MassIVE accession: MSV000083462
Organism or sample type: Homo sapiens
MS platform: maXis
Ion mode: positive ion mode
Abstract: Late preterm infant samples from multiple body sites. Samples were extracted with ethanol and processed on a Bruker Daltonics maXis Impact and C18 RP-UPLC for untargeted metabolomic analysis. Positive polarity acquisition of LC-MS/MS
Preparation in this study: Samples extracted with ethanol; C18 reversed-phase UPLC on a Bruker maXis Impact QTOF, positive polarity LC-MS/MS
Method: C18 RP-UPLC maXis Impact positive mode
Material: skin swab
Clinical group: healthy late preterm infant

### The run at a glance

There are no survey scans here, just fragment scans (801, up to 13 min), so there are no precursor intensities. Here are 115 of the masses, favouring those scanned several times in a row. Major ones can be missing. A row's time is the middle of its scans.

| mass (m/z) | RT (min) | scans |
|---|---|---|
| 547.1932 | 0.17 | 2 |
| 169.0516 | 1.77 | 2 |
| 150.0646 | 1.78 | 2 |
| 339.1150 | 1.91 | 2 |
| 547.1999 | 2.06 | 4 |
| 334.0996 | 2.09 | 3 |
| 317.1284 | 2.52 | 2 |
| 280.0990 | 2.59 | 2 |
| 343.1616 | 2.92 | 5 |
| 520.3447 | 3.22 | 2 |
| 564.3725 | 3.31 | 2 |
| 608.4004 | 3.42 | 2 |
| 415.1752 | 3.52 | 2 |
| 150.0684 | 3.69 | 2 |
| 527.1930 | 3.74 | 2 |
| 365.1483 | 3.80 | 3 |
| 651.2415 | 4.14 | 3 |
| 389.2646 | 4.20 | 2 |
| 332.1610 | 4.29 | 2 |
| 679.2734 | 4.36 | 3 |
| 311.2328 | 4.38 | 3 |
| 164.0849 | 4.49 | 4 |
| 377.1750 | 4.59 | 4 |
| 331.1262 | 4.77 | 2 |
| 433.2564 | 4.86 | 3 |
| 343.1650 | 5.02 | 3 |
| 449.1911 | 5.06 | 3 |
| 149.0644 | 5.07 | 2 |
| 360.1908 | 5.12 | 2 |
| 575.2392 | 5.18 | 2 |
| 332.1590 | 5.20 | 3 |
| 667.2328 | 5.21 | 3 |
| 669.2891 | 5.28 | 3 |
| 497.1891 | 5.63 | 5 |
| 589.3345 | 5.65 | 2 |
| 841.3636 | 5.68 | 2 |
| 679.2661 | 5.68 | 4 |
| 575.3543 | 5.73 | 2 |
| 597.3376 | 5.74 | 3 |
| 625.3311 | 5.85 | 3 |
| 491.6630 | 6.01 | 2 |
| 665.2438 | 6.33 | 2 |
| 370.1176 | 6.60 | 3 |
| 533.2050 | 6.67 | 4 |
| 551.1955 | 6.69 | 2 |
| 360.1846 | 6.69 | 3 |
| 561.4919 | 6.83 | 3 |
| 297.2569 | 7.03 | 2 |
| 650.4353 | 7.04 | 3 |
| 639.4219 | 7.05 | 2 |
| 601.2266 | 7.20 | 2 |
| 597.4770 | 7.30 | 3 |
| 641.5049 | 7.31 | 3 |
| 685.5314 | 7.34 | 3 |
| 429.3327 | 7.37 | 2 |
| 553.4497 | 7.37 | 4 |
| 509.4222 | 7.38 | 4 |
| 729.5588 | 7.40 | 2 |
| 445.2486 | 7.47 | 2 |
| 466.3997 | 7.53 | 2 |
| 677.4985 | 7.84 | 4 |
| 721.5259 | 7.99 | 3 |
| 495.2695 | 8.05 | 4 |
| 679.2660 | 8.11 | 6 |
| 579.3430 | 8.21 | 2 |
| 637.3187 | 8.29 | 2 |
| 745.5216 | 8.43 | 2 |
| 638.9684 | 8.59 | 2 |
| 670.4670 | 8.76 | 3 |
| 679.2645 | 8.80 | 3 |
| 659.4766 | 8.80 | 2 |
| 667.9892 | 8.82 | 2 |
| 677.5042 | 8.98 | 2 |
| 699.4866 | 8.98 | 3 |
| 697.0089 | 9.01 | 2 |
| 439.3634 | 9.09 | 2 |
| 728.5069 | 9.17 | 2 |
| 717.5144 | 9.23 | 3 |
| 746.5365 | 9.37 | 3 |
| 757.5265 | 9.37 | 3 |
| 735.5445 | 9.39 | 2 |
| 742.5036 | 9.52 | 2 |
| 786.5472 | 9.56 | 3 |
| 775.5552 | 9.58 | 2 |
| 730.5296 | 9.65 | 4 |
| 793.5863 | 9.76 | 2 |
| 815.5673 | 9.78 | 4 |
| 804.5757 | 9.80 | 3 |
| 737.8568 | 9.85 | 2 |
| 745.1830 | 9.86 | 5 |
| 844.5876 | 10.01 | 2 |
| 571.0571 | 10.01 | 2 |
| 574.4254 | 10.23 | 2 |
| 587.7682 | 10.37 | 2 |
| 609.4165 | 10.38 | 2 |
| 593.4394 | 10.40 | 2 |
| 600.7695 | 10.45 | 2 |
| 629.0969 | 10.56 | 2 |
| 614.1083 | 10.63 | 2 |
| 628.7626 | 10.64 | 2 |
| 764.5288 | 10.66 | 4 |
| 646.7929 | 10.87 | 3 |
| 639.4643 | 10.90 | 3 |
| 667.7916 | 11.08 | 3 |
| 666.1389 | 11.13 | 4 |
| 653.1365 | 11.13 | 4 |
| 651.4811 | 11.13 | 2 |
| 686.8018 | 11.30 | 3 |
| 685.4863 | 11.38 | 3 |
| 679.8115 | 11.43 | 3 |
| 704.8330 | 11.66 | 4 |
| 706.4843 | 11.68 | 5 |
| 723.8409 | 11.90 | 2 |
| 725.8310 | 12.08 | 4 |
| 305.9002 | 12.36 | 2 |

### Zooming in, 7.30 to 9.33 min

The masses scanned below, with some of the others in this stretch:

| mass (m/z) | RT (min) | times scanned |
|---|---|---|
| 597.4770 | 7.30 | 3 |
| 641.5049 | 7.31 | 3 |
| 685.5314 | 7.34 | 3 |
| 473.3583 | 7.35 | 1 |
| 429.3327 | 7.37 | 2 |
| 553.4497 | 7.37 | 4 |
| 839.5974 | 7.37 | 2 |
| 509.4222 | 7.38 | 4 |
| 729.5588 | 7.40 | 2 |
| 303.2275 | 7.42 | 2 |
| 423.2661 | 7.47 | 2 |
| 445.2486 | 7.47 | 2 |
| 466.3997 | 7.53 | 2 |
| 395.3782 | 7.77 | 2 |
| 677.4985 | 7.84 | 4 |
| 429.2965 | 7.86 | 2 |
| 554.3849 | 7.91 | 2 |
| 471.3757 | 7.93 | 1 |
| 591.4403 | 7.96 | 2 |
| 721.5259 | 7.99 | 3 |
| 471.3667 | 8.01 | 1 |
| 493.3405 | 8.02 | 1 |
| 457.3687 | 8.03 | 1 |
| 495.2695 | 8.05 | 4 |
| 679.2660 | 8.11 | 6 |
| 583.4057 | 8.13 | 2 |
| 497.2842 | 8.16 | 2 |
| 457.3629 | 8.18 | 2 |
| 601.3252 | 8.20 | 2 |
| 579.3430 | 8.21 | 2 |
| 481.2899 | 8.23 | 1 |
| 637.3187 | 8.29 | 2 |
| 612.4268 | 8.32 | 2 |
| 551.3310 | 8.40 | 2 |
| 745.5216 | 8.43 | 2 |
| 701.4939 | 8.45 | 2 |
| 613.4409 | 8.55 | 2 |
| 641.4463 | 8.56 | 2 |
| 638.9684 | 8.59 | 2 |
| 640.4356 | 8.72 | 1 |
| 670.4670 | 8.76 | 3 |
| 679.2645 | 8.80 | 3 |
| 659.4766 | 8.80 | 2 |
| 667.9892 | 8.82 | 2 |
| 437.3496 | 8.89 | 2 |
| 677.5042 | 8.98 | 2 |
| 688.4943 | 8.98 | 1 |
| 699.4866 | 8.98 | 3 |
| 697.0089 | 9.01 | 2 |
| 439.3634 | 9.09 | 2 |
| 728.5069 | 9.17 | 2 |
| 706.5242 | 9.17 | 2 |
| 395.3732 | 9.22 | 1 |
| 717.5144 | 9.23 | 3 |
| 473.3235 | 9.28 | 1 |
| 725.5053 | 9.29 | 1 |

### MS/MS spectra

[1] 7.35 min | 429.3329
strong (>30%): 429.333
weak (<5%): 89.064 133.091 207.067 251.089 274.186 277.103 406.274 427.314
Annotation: Best ion formula, uncertain: C23H45N2O5+. This ion alone may not settle the call.

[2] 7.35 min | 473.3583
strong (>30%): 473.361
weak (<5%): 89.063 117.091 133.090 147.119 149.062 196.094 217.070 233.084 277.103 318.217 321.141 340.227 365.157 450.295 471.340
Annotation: Best ion formula, uncertain: C30H49O4+. A better scan would help confirm this.

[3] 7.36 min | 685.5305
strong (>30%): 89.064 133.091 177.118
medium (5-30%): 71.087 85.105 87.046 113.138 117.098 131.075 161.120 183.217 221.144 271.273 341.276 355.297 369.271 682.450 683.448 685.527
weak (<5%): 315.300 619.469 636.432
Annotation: Low-mass fragments fit 87.046 C4H7O2+, 71.087 C5H11+. No formula scored well. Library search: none.

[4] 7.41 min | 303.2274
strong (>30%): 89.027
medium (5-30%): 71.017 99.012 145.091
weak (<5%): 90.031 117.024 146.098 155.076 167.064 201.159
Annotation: Tentative formulas, best first: C15H31N2O4+ 0.15. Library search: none.

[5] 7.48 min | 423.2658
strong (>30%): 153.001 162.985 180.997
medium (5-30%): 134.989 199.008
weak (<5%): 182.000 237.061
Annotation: Tentative formulas, best first: C23H39N2O3S+ 0.11. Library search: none.

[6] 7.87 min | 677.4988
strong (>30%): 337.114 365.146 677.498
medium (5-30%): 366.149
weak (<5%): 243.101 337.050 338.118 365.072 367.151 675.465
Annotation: Best ion formula, uncertain: C38H70NaO8+. This ion alone may not settle the call.

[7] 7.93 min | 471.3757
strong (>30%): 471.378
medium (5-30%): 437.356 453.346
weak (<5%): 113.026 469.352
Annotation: Best ion formula, uncertain: C29H52NaO3+. This ion alone may not settle the call.

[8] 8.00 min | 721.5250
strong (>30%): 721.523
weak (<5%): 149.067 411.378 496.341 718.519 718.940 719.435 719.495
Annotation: Best ion formula, uncertain: C40H74NaO9+. This ion alone may not settle the call.

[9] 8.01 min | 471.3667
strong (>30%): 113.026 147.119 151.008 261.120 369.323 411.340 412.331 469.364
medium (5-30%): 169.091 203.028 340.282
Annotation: Best ion formula, uncertain: C27H51O6+. A better scan would help confirm this.

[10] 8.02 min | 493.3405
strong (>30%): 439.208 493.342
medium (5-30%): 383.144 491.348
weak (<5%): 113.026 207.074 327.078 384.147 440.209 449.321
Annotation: Best ion formula, uncertain: C29H46N2NaO3+. This ion alone may not settle the call.

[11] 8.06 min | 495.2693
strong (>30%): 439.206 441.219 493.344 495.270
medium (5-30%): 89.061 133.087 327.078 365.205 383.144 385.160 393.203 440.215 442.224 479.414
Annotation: C30H40O4P+; most likely C30H39O4P as [M+H]+. No structure assigned. A better scan would help confirm this. Estimated probability 0.72.
Structure candidates for C30H39O4P [M+H]+, most likely first:
- tris(4-tert-butylphenyl) phosphate, CC(C)(C)c1ccc(OP(=O)(Oc2ccc(C(C)(C)C)cc2)Oc2ccc(C(C)(C)C)cc2)cc1 0.33
- tris[4-(2-methylpropyl)phenyl] phosphate, CC(C)Cc1ccc(OP(=O)(Oc2ccc(CC(C)C)cc2)Oc2ccc(CC(C)C)cc2)cc1 0.10
- none of these 0.57
Annotated peaks:
- 327.078 C18H16O4P+
- 383.144 C22H24O4P+
- 385.160 C22H26O4P+
- 439.206 C26H32O4P+
- 441.219 C26H34O4P+
- 495.270 C30H40O4P+ precursor

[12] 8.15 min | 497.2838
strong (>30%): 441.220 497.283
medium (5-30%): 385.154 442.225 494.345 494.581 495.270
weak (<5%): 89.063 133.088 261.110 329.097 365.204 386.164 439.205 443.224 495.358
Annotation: Tentatively bis(2,4-ditert-butylphenyl) hydrogen phosphate, CC(C)(C)c1ccc(OP(=O)(O)Oc2ccc(C(C)(C)C)cc2C(C)(C)C)c(C(C)(C)C)c1 (C28H43O4P, [M+Na]+). This ion alone may not settle the call. Estimated probability 0.51.
Annotated peaks:
- 385.154 C20H27NaO4P+
- 439.205 C24H33NaO4P+
- 441.220 C24H35NaO4P+
- 497.283 C28H43NaO4P+ precursor

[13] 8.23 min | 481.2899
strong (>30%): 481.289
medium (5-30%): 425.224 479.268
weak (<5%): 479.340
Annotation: Best ion formula, uncertain: C32H37N2O2+. A better scan would help confirm this.

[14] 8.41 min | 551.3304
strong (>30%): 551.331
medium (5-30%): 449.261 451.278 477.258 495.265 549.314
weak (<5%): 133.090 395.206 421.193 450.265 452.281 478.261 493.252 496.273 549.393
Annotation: Best ion formula, uncertain: C33H44FN2O4+. A better scan would help confirm this. Estimated probability 0.72.
Structure candidates for C33H43FN2O4 [M+H]+, most likely first:
- Cc1nc2c(cc(C3CCC(C)(C)CC3)n2C)c(-c2cc(F)c3c(c2C)CCCO3)c1C(OC(C)(C)C)C(=O)O 0.27
- none of these 0.73
Annotated peaks:
- 395.206 C25H28FO3+
- 421.193 C25H26FN2O3+
- 477.258 C29H34FN2O3+
- 493.252 C29H34FN2O4+
- 495.265 C29H36FN2O4+
- 551.331 C33H44FN2O4+ precursor

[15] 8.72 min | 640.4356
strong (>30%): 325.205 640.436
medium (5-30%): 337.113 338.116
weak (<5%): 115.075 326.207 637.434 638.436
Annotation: Tentative formulas, best first: C35H63NO7P+ 0.16. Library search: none.

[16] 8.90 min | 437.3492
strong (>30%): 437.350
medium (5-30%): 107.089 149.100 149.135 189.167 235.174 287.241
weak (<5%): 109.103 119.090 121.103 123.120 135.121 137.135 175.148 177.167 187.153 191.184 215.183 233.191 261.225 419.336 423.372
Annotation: Mass differences fit H2O to 419.336. Low-mass fragments fit 149.135 C11H17+, 121.103 C9H13+, 109.103 C8H13+. No formula scored well. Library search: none.

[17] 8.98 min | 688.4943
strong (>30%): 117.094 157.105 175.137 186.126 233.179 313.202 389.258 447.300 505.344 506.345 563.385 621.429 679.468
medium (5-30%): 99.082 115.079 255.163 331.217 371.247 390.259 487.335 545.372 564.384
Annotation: Best ion formula, uncertain: C37H70NO10+. This ion alone may not settle the call. Estimated probability 0.60.
Annotated peaks:
- 99.082 C6H11O+
- 186.126 C13H16N+
- 313.202 C17H29O5+
- 389.258 C20H37O7+
- 447.300 C23H43O8+
- 505.344 C26H49O9+
- 545.372 C29H53O9+
- 563.385 C29H55O10+

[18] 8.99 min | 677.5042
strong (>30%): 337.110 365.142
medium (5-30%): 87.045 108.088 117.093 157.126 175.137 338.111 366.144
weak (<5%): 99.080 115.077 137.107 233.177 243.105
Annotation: Best ion formula, uncertain: C37H70N2NaO7+. A better scan would help confirm this.

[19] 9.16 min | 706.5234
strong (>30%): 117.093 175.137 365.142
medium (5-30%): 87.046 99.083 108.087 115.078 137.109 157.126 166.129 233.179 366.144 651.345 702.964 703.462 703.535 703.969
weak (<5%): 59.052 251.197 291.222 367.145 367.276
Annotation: Low-mass fragments fit 137.109 C8H13N2+, 87.046 C4H7O2+. No formula scored well. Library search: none.

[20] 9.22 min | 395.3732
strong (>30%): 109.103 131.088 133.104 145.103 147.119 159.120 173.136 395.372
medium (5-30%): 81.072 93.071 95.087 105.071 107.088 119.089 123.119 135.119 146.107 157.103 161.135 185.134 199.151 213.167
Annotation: Low-mass fragments fit 107.088 C8H11+, 95.087 C7H11+, 93.071 C7H9+, 81.072 C6H9+. No formula scored well. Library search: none.

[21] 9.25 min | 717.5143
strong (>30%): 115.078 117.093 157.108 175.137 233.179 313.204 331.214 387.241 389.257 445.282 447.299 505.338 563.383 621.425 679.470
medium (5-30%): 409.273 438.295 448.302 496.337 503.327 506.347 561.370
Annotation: No formula scored well. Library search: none.

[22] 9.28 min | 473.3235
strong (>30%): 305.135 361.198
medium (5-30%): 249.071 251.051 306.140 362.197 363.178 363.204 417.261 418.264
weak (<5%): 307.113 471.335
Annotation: Best ion formula, uncertain: C29H46O3P+. A better scan would help confirm this. Some main peaks are unassigned, so the spectrum may be mixed.

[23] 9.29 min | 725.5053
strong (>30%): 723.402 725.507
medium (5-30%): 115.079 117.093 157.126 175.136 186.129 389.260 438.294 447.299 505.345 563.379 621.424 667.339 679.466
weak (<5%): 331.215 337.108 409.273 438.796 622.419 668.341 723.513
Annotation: Mass differences fit C2H6O to 679.466. Low-mass fragments fit 117.093 C6H13O2+. No formula scored well. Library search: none.

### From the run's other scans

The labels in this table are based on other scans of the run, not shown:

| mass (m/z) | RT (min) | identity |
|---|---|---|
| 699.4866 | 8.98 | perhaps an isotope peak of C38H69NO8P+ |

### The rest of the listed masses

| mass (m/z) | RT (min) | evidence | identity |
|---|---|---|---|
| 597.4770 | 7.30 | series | likely a PEG-type polymer or detergent, in a series with steps of C2H4O |
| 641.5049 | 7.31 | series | likely a PEG-type polymer or detergent, in a series with steps of C2H4O |
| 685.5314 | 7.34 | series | likely a PEG-type polymer or detergent, in a series with steps of C2H4O |
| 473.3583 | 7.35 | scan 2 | tentatively C30H49O4+ |
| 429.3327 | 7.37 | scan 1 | tentatively C23H45N2O5+ |
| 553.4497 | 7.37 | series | likely a PEG-type polymer or detergent, in a series with steps of C2H4O |
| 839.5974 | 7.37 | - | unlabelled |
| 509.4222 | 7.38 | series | likely a PEG-type polymer or detergent, in a series with steps of C2H4O |
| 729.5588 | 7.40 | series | likely a PEG-type polymer or detergent, in a series with steps of C2H4O |
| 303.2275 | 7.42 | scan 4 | unlabelled |
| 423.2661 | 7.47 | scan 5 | unlabelled |
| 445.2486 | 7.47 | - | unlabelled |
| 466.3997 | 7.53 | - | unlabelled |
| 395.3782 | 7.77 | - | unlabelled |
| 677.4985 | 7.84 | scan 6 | tentatively C38H70NaO8+ |
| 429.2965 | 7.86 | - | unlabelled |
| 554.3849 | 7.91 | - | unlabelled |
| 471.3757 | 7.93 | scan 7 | tentatively C29H52NaO3+ |
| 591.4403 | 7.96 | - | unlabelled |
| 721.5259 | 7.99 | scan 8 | tentatively C40H74NaO9+ |
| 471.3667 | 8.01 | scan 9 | tentatively C27H51O6+ |
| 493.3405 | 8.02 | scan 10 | tentatively C29H46N2NaO3+ |
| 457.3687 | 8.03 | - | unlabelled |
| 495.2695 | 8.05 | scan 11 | probably C30H39O4P [M+H]+ |
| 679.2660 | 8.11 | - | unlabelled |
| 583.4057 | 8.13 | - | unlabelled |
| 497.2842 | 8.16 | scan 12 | tentatively bis(2,4-ditert-butylphenyl) hydrogen phosphate, C28H43O4P [M+Na]+, usually a lab contaminant |
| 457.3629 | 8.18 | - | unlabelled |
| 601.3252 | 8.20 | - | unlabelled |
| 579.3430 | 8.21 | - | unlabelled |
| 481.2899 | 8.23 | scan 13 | tentatively C32H37N2O2+ |
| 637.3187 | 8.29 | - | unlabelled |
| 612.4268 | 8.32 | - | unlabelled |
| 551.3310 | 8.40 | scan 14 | tentatively C33H44FN2O4+ |
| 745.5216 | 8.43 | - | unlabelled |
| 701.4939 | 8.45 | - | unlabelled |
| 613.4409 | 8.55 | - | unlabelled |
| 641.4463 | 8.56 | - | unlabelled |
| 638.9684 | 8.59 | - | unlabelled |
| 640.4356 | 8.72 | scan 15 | unlabelled |
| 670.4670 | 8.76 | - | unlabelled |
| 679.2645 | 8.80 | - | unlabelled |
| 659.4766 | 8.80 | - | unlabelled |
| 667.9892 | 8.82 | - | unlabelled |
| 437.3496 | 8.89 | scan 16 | unlabelled |
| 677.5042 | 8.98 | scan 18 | tentatively C37H70N2NaO7+ |
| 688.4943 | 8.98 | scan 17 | tentatively C37H70NO10+ |
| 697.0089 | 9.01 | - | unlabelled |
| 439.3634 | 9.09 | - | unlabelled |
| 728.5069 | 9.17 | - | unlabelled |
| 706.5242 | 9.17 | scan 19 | unlabelled |
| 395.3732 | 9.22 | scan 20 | unlabelled |
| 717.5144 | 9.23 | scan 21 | unlabelled |
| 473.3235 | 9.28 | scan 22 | tentatively C29H46O3P+ (the spectrum may be mixed) |
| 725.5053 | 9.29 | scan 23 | unlabelled |